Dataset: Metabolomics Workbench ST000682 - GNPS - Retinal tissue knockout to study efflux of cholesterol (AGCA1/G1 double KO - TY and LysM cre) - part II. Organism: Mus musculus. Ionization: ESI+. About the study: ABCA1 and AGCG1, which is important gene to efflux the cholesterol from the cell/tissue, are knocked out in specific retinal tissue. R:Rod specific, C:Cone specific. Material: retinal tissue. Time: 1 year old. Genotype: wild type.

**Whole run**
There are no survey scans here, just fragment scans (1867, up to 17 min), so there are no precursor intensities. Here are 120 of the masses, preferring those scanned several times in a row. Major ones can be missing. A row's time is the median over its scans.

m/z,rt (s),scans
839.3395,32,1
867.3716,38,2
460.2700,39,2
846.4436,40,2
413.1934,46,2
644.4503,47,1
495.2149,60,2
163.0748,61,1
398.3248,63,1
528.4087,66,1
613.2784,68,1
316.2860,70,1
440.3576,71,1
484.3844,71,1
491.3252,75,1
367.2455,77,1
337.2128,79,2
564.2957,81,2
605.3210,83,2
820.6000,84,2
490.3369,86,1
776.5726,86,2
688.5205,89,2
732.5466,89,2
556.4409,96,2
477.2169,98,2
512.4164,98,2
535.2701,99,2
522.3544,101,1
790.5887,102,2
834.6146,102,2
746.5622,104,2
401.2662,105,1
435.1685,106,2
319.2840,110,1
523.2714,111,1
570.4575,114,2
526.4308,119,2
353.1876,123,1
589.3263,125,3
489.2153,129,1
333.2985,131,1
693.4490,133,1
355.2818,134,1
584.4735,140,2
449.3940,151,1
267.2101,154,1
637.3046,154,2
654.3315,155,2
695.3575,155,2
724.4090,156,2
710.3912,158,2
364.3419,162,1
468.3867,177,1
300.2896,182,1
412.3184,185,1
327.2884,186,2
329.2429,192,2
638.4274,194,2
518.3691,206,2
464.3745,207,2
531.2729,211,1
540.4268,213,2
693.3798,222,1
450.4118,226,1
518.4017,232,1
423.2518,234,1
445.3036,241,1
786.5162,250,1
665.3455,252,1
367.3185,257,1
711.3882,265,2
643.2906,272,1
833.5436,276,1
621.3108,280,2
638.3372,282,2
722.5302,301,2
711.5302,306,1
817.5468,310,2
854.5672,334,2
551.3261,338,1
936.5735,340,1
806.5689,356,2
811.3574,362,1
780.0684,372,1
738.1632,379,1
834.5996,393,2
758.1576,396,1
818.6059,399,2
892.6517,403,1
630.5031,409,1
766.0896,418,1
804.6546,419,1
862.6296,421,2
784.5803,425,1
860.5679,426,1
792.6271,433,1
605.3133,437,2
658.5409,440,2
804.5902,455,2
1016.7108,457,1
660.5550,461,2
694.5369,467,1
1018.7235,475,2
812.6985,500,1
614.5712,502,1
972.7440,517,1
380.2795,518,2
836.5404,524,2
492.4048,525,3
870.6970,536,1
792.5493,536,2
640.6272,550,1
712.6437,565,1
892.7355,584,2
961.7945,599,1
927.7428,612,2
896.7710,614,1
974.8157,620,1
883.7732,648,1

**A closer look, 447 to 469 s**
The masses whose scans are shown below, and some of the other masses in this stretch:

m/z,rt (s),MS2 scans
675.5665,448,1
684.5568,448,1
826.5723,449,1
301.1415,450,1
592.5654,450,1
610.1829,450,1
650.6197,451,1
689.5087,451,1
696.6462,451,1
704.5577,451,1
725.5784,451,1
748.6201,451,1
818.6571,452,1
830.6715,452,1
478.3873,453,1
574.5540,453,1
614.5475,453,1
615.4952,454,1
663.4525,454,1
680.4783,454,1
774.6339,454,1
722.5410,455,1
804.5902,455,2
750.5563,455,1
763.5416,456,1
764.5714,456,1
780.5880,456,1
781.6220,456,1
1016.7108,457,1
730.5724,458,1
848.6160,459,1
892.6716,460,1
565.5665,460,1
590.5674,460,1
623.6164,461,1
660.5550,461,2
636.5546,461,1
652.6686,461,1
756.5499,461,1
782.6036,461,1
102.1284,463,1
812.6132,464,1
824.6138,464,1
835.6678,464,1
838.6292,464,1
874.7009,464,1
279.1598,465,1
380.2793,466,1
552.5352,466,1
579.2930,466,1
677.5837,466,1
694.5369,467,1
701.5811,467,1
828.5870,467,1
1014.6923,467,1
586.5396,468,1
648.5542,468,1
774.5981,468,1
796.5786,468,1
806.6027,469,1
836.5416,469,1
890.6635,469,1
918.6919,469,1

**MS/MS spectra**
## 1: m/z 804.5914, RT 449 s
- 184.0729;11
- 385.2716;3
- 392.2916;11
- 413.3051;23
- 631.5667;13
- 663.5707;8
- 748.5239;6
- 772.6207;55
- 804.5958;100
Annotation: Tentative composition C47H83NO7P+. A better scan would help confirm this.
Peak formulas, by exact mass:
804.5958: C47H83NO7P+ precursor
748.5239: C43H75NO7P+ (C4H8 lost)
663.5707: C45H75O3+ (C2H8NO4P lost)
631.5667: C41H75O4+ (C6H8NO3P lost)
392.2916: C20H43NO4P+
385.2716: C18H42O6P+
184.0729: C5H15NO4P+

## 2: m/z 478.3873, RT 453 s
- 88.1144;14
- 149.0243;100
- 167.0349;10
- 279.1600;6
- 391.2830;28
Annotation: Tentative composition C29H52NO4+.
Peak formulas, by exact mass:
391.2830: C24H39O4+ (C5H13N lost)
279.1600: C16H23O4+ (C13H29N lost)
167.0349: C8H7O4+
149.0243: C8H5O3+

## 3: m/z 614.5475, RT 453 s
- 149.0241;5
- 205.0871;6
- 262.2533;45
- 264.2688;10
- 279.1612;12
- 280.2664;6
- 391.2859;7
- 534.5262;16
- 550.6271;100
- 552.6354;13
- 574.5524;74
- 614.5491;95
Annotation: Tentative composition C38H73NNaO3+. A better scan would help confirm this.
Peak formulas, by exact mass:
614.5491: C38H73NNaO3+ precursor
534.5262: C35H68NO2+ (C3H5NaO lost)
264.2688: C18H34N+
262.2533: C18H32N+

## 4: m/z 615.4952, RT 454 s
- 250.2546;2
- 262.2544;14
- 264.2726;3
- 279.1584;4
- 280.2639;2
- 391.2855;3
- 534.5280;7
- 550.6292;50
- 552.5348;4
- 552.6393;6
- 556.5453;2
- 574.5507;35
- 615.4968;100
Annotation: The ion is C37H68NaO5+. This ion alone may not settle the call.

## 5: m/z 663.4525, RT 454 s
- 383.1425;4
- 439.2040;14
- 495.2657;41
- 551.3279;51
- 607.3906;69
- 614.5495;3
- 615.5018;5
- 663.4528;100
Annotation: Putatively Tris(2,4-di-tert-butylphenyl)phosphate (C42H63O4P, [M+H]+): CC(C)(C)c1ccc(OP(=O)(Oc2ccc(C(C)(C)C)cc2C(C)(C)C)Oc2ccc(C(C)(C)C)cc2C(C)(C)C)c(C(C)(C)C)c1.
Peak formulas, by exact mass:
663.4528: C42H64O4P+ precursor
607.3906: C38H56O4P+ (C4H8 lost)
551.3279: C34H48O4P+ (C8H16 lost)
495.2657: C30H40O4P+ (C12H24 lost)
439.2040: C26H32O4P+
383.1425: C22H24O4P+

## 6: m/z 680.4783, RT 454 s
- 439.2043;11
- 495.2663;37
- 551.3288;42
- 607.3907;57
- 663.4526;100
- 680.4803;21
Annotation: Appears at about the same time as scan 5, and together they fit one molecule, C42H63O4P, as [M+H]+ there and [M+NH4]+ here. [M+NH4]+ of C42H63O4P; best candidate, uncertain: Tris(2,4-di-tert-butylphenyl)phosphate, CC(C)(C)c1ccc(OP(=O)(Oc2ccc(C(C)(C)C)cc2C(C)(C)C)Oc2ccc(C(C)(C)C)cc2C(C)(C)C)c(C(C)(C)C)c1.
Possible structures for C42H63O4P [M+NH4]+ (probability):
Tris(2,4-di-tert-butylphenyl)phosphate, CC(C)(C)c1ccc(OP(=O)(Oc2ccc(C(C)(C)C)cc2C(C)(C)C)Oc2ccc(C(C)(C)C)cc2C(C)(C)C)c(C(C)(C)C)c1: 0.53
tris(3,5-ditert-butylphenyl) phosphate, CC(C)(C)c1cc(OP(=O)(Oc2cc(C(C)(C)C)cc(C(C)(C)C)c2)Oc2cc(C(C)(C)C)cc(C(C)(C)C)c2)cc(C(C)(C)C)c1: 0.04
other: 0.43
Peak formulas, by exact mass:
680.4803: C42H67NO4P+ precursor
663.4526: C42H64O4P+ (NH3 lost)
607.3907: C38H56O4P+ (C4H11N lost)
551.3288: C34H48O4P+ (C8H19N lost)
495.2663: C30H40O4P+ (C12H27N lost)
439.2043: C26H32O4P+

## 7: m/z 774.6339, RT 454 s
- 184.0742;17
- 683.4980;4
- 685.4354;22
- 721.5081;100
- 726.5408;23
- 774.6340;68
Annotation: Tentative composition C44H89NO7P+. Much of the strong signal is not assigned to this ion.

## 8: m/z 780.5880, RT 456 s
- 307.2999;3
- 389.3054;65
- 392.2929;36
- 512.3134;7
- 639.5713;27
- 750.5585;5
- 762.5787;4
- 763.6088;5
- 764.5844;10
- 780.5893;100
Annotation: A weak lead: PE O-40:5, C45H82NO7P, [M+H]+.
Peak formulas, by exact mass:
780.5893: C45H83NO7P+ precursor
762.5787: C45H81NO6P+ (H2O lost)
639.5713: C43H75O3+ (C2H8NO4P lost)
512.3134: C27H47NO6P+
389.3054: C25H41O3+
307.2999: C21H39O+

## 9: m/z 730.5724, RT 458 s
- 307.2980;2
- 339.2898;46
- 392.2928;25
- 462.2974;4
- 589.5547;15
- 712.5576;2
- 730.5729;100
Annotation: A weak lead: PE O-36:2, C41H80NO7P, [M+H]+.
Peak formulas, by exact mass:
730.5729: C41H81NO7P+ precursor
589.5547: C39H73O3+ (C2H8NO4P lost)
462.2974: C23H45NO6P+
339.2898: C21H39O3+
307.2980: C21H39O+

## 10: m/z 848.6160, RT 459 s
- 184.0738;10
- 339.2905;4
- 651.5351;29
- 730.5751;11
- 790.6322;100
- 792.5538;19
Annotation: Tentative composition C49H87NO8P+.

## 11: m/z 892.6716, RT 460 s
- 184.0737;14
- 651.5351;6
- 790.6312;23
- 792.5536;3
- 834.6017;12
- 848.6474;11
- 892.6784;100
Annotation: A weak lead: PC 44:5, C52H94NO8P, [M+H]+. A better scan would help confirm this.
Peak formulas, by exact mass:
892.6784: C52H95NO8P+ precursor
834.6017: C48H85NO8P+ (C4H10 lost)
792.5536: C45H79NO8P+ (C7H16 lost)
184.0737: C5H15NO4P+

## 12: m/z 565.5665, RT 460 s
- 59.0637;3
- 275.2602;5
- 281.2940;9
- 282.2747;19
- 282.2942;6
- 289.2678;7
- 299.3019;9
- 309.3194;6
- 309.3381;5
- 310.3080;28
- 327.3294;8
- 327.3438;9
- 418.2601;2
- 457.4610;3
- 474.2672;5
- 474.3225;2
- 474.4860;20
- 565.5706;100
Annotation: Ion C36H73N2O2+, likely [M+H]+ of C36H72N2O2; structure open.

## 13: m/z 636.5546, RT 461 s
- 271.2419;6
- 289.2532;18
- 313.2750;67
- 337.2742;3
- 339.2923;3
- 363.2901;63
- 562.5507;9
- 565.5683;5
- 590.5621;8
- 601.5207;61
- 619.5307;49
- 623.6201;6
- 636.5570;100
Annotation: Level 3: DG 16:0_20:3 | C39H70O5 | [M+NH4]+.
Peak formulas, by exact mass:
636.5570: C39H74NO5+ precursor
619.5307: C39H71O5+ (NH3 lost)
601.5207: C39H69O4+ (H2O + NH3 lost)
363.2901: C23H39O3+
337.2742: C21H37O3+
313.2750: C19H37O3+
289.2532: C20H33O+
271.2419: C20H31+

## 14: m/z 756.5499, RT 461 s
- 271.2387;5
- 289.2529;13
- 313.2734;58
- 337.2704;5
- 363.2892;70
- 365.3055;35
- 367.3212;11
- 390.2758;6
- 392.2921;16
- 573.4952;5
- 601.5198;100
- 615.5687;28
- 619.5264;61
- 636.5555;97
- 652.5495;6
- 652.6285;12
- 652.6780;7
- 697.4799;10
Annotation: Tentative composition C42H79NO8P+.
Possible structures for C42H78NO8P [M+H]+ (probability):
PE-NMe(20:3(5Z,8Z,11Z)/16:0), CCCCCCCCC=CCC=CCC=CCCCC(=O)OCC(COP(=O)(O)OCCNC)OC(=O)CCCCCCCCCCCCCCC: 0.13
PE-NMe(20:3(8Z,11Z,14Z)/16:0), CCCCCC=CCC=CCC=CCCCCCCC(=O)OCC(COP(=O)(O)OCCNC)OC(=O)CCCCCCCCCCCCCCC: 0.07
PE-NMe(16:0/20:3(5Z,8Z,11Z)), CCCCCCCCC=CCC=CCC=CCCCC(=O)OC(COC(=O)CCCCCCCCCCCCCCC)COP(=O)(O)OCCNC: 0.06
PE-NMe(16:0/20:3(8Z,11Z,14Z)), CCCCCC=CCC=CCC=CCCCCCCC(=O)OC(COC(=O)CCCCCCCCCCCCCCC)COP(=O)(O)OCCNC: 0.03
other: 0.71
Peak formulas, by exact mass:
697.4799: C39H70O8P+ (C3H9N lost)
636.5555: C39H74NO5+ (C3H5O3P lost)
619.5264: C39H71O5+ (C3H8NO3P lost)
615.5687: C41H75O3+ (CH4NO5P lost)
601.5198: C39H69O4+ (C3H10NO4P lost)
392.2921: C20H43NO4P+
390.2758: C20H41NO4P+
367.3212: C23H43O3+
365.3055: C23H41O3+
363.2892: C23H39O3+
313.2734: C19H37O3+
289.2529: C20H33O+

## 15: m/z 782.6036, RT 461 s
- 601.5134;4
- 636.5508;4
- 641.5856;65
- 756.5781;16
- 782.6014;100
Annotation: Tentative composition C45H85NO7P+.
Peak formulas, by exact mass:
782.6014: C45H85NO7P+ precursor
641.5856: C43H77O3+ (C2H8NO4P lost)
636.5508: C39H75NO3P+ (C6H10O4 lost)

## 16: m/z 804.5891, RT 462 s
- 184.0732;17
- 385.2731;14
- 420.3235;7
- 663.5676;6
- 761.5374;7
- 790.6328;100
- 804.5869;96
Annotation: Tentative composition C45H84NNaO7P+. A better scan would help confirm this.

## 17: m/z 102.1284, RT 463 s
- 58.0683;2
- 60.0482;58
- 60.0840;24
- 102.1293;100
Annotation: Tentative composition C6H16N+.

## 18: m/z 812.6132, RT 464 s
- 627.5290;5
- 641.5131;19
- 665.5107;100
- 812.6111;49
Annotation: A weak lead: PC 36:0, C44H88NO8P, [M+Na]+. A better scan would help confirm this.

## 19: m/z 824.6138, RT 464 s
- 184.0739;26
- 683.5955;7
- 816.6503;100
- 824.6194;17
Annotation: Tentative composition C47H87NO8P+. Much of the strong signal is not assigned to this ion.

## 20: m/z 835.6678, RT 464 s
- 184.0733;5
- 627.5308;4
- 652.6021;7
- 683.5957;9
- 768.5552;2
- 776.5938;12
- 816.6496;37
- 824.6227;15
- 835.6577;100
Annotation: Likely the lipid SM 42:2;O2 (C47H93N2O6P, [M+Na]+).
Peak formulas, by exact mass:
835.6577: C47H93N2NaO6P+ precursor
776.5938: C44H84NNaO6P+ (C3H9N lost)

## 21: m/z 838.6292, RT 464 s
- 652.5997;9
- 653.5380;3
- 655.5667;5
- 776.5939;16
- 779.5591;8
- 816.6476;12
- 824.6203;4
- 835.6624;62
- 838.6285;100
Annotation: Tentative composition C46H90NNaO8P+.

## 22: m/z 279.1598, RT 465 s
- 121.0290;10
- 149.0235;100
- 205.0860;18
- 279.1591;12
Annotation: Ion C16H23O4+, likely [M+H]+ of C16H22O4; structure open.
Peak formulas, by exact mass:
279.1591: C16H23O4+ precursor
205.0860: C12H13O3+ (C4H10O lost)
149.0235: C8H5O3+ (C8H18O lost)
121.0290: C7H5O2+ (C9H18O2 lost)

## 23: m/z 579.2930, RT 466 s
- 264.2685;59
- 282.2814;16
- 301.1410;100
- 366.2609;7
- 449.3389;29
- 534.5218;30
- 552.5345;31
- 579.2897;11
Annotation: The ion is C32H44NaO8+. A better scan would help confirm this. Much of the strong signal is not assigned to this ion.

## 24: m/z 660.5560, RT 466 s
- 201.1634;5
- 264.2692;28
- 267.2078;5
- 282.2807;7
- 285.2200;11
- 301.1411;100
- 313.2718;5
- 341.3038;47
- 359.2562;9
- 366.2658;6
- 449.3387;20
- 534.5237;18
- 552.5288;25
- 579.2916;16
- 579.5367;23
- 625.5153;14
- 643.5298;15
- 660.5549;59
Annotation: The ion is C41H74NO5+. Class: Glycerolipids.
Peak formulas, by exact mass:
660.5549: C41H74NO5+ precursor
643.5298: C41H71O5+ (NH3 lost)
579.5367: C37H71O4+ (C4H3NO lost)
552.5288: C39H68O+•
534.5237: C35H68NO2+ (C6H6O3 lost)
366.2658: C21H36NO4+
341.3038: C21H41O3+
285.2200: C20H29O+
282.2807: C18H36NO+
264.2692: C18H34N+
201.1634: C15H21+

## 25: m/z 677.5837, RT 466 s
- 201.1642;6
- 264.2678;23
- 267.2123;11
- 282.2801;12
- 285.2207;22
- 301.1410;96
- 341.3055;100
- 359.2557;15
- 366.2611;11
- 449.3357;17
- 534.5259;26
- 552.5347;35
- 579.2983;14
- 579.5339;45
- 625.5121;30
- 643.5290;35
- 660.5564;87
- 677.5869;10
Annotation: Tentative composition C41H77N2O5+. This ion alone may not settle the call.
Peak formulas, by exact mass:
677.5869: C41H77N2O5+ precursor
660.5564: C41H74NO5+ (NH3 lost)
579.5339: C37H71O4+ (C4H6N2O lost)
552.5347: C35H70NO3+ (C6H7NO2 lost)
534.5259: C35H68NO2+ (C6H9NO3 lost)
449.3357: C26H45N2O4+
359.2557: C18H35N2O5+
341.3055: C21H41O3+
285.2207: C20H29O+
282.2801: C18H36NO+
267.2123: C20H27+
264.2678: C18H34N+
201.1642: C15H21+

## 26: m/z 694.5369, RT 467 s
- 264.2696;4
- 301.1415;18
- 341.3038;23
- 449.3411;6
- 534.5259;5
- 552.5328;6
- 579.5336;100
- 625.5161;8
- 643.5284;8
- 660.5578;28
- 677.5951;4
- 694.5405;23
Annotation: Tentative composition C37H77NO8P+.

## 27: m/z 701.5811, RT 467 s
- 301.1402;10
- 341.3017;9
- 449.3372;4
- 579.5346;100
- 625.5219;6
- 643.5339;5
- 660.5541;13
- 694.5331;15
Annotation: The ion is C43H77N2O5+. This ion alone may not settle the call.
Peak formulas, by exact mass:
660.5541: C41H74NO5+ (C2H3N lost)
643.5339: C41H71O5+ (C2H6N2 lost)
625.5219: C41H69O4+ (C2H8N2O lost)
579.5346: C37H71O4+ (C6H6N2O lost)
449.3372: C26H45N2O4+

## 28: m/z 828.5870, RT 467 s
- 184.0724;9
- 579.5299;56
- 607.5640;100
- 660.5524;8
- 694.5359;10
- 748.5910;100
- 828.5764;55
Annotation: Appears at about the same time as scan 18, and the two masses fit one molecule, C44H88NO8P, as [M+Na]+ there and [M+K]+ here. Without that clue: Likely the lipid PE O-42:6 (C47H84NO7P, [M+Na]+). This ion alone may not settle the call.

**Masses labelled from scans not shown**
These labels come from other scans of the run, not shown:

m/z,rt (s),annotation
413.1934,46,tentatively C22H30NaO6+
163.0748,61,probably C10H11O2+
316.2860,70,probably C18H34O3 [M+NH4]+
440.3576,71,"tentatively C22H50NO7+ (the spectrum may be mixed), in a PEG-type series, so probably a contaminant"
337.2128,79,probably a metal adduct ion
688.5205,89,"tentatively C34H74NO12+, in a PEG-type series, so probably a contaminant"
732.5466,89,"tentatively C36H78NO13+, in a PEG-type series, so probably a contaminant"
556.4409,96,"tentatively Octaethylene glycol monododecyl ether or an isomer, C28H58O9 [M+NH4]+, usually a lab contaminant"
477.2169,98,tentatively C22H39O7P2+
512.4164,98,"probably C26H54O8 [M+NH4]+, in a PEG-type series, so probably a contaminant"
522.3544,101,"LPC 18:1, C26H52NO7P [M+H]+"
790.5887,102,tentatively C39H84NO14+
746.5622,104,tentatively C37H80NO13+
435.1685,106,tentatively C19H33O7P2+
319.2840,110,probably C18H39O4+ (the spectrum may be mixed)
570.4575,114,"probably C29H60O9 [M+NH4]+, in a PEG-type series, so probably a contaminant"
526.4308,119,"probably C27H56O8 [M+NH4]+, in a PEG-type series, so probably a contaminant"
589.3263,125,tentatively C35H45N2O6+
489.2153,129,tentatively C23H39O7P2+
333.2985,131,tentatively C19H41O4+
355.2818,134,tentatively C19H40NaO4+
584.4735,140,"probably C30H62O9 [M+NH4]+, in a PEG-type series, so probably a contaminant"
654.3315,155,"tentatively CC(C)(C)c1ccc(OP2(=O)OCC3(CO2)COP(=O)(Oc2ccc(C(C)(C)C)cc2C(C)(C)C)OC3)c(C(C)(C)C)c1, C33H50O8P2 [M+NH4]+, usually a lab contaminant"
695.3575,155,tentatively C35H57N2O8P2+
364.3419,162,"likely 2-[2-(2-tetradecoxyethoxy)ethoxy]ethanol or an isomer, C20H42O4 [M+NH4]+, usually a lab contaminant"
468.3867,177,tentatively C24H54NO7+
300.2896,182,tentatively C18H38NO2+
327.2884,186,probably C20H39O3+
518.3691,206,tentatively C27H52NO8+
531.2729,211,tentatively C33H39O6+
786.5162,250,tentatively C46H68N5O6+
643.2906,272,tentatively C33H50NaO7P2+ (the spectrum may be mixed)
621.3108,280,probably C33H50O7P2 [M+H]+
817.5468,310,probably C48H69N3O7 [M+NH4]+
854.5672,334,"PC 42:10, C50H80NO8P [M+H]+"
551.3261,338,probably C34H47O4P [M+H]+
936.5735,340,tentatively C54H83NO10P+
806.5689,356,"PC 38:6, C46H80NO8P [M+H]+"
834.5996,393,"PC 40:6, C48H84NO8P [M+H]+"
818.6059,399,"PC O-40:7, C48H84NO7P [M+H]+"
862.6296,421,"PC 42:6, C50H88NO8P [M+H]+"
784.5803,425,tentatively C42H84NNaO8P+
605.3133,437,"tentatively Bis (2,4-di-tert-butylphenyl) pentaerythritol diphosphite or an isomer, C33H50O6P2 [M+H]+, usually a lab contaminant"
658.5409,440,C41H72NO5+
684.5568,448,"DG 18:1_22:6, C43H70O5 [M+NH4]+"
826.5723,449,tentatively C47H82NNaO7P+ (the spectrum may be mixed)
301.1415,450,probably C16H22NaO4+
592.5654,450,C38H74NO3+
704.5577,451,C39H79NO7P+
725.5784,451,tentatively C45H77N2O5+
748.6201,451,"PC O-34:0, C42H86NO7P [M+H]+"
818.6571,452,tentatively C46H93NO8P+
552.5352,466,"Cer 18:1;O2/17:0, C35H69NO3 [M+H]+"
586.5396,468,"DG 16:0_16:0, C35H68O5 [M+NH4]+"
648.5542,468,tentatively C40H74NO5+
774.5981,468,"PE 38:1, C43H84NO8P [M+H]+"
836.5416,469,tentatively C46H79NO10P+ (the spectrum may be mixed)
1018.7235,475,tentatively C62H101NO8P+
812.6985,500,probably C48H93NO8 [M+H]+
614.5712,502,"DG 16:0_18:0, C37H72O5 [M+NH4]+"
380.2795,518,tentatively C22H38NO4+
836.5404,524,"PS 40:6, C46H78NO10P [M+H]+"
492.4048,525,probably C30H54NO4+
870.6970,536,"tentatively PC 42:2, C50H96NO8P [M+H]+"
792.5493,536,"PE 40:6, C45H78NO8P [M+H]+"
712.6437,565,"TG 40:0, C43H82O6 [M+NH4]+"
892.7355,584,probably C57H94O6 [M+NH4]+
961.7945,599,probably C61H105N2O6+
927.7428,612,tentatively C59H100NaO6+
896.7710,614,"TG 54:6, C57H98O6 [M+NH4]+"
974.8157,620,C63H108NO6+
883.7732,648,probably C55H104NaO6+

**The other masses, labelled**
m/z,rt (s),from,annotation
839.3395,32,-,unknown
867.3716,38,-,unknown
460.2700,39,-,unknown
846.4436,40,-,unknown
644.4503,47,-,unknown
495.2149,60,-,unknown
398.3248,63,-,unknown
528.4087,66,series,"probably a PEG-type polymer or detergent, one of a series 44.026 Da apart in neutral mass"
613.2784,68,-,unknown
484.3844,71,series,"probably a PEG-type polymer or detergent, one of a series 44.026 Da apart in neutral mass"
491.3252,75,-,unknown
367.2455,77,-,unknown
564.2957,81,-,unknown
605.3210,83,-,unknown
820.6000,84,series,"probably a PEG-type polymer or detergent, one of a series 44.026 Da apart in neutral mass"
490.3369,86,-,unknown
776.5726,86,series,"probably a PEG-type polymer or detergent, one of a series 44.026 Da apart in neutral mass"
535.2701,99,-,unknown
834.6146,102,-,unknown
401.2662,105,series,"probably a PEG-type polymer or detergent, one of a series 44.026 Da apart in neutral mass"
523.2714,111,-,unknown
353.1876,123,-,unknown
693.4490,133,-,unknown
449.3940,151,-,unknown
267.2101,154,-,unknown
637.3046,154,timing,"probably [M+H]+ of the molecule that gives 654.3315 (C33H50O8P2), usually a lab contaminant"
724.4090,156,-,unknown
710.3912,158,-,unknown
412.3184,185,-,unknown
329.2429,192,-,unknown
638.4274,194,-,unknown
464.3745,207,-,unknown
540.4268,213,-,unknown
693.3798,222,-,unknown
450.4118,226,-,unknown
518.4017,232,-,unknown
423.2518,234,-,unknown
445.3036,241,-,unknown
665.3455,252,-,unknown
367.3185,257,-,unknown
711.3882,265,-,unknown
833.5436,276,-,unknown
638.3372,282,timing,probably [M+NH4]+ of the molecule that gives 621.3108 (C33H50O7P2)
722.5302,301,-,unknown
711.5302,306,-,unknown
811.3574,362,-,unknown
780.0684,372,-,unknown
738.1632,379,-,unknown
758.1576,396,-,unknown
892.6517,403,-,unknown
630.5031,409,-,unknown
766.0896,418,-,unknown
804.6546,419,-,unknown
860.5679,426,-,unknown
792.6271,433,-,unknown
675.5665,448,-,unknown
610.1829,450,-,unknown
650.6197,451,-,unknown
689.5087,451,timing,probably [M+Na]+ of the molecule that gives 684.5568 (DG 18:1_22:6)
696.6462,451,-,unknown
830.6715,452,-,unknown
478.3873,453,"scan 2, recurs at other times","tentatively C29H52NO4+ (perhaps background, or a peak's tail)"
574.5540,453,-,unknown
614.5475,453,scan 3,tentatively C38H73NNaO3+
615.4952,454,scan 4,probably C37H68NaO5+
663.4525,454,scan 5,"putatively Tris(2,4-di-tert-butylphenyl)phosphate, C42H63O4P [M+H]+, usually a lab contaminant"
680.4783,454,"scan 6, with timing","probably [M+NH4]+ of the molecule that gives 663.4525 (putatively Tris(2,4-di-tert-butylphenyl)phosphate), usually a lab contaminant"
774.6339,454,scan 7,tentatively C44H89NO7P+ (the spectrum may be mixed)
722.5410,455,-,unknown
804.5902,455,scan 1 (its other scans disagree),tentatively C47H83NO7P+
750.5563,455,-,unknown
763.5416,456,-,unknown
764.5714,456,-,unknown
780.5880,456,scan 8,"tentatively PE O-40:5, C45H82NO7P [M+H]+"
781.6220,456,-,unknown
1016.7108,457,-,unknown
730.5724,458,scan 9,"tentatively PE O-36:2, C41H80NO7P [M+H]+"
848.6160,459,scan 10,tentatively C49H87NO8P+
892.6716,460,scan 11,"tentatively PC 44:5, C52H94NO8P [M+H]+"
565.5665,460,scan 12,probably C36H72N2O2 [M+H]+
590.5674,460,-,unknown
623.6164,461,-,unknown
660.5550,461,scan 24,C41H74NO5+
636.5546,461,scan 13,"DG 16:0_20:3, C39H70O5 [M+NH4]+"
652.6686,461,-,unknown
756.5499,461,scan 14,tentatively C42H79NO8P+
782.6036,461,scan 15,tentatively C45H85NO7P+
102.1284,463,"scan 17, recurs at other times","tentatively C6H16N+ (perhaps background, or a peak's tail)"
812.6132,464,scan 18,"tentatively PC 36:0, C44H88NO8P [M+Na]+"
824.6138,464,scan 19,tentatively C47H87NO8P+ (the spectrum may be mixed)
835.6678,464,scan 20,"likely SM 42:2;O2, C47H93N2O6P [M+Na]+"
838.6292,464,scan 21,tentatively C46H90NNaO8P+
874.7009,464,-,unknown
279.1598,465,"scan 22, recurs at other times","probably C16H22O4 [M+H]+ (perhaps background, or a peak's tail)"
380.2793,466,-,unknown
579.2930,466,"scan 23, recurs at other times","probably C32H44NaO8+ (the spectrum may be mixed) (perhaps background, or a peak's tail)"
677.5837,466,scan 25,tentatively C41H77N2O5+
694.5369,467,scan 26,tentatively C37H77NO8P+
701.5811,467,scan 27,probably C43H77N2O5+
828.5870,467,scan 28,"likely PE O-42:6, C47H84NO7P [M+Na]+"
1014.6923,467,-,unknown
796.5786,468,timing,probably [M+Na]+ of the molecule that gives 774.5981 (PE 38:1)
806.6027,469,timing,probably [M+H]+ of the molecule that gives 828.5870 (likely PE O-42:6)
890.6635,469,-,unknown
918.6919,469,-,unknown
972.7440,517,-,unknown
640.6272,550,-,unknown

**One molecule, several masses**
- At 155 s, 2 masses probably come from one molecule, tentatively CC(C)(C)c1ccc(OP2(=O)OCC3(CO2)COP(=O)(Oc2ccc(C(C)(C)C)cc2C(C)(C)C)OC3)c(C(C)(C)C)c1 (C33H50O8P2), usually a lab contaminant: 654.3315 [M+NH4]+ and 637.3046 [M+H]+.
- At 280 s, 2 masses probably come from one molecule, C33H50O7P2: 621.3108 [M+H]+ and 638.3372 [M+NH4]+.
- At 448 s, 2 masses probably come from one molecule, DG 18:1_22:6 (C43H70O5): 684.5568 [M+NH4]+ and 689.5087 [M+Na]+.
- At 454 s, 2 masses probably come from one molecule, putatively Tris(2,4-di-tert-butylphenyl)phosphate (C42H63O4P), usually a lab contaminant: 663.4525 [M+H]+ and 680.4783 [M+NH4]+.
- At 467 s, 2 masses probably come from one molecule, likely PE O-42:6 (C47H84NO7P): 828.5870 [M+Na]+ and 806.6027 [M+H]+.
- At 468 s, 2 masses probably come from one molecule, PE 38:1 (C43H84NO8P): 774.5981 [M+H]+ and 796.5786 [M+Na]+.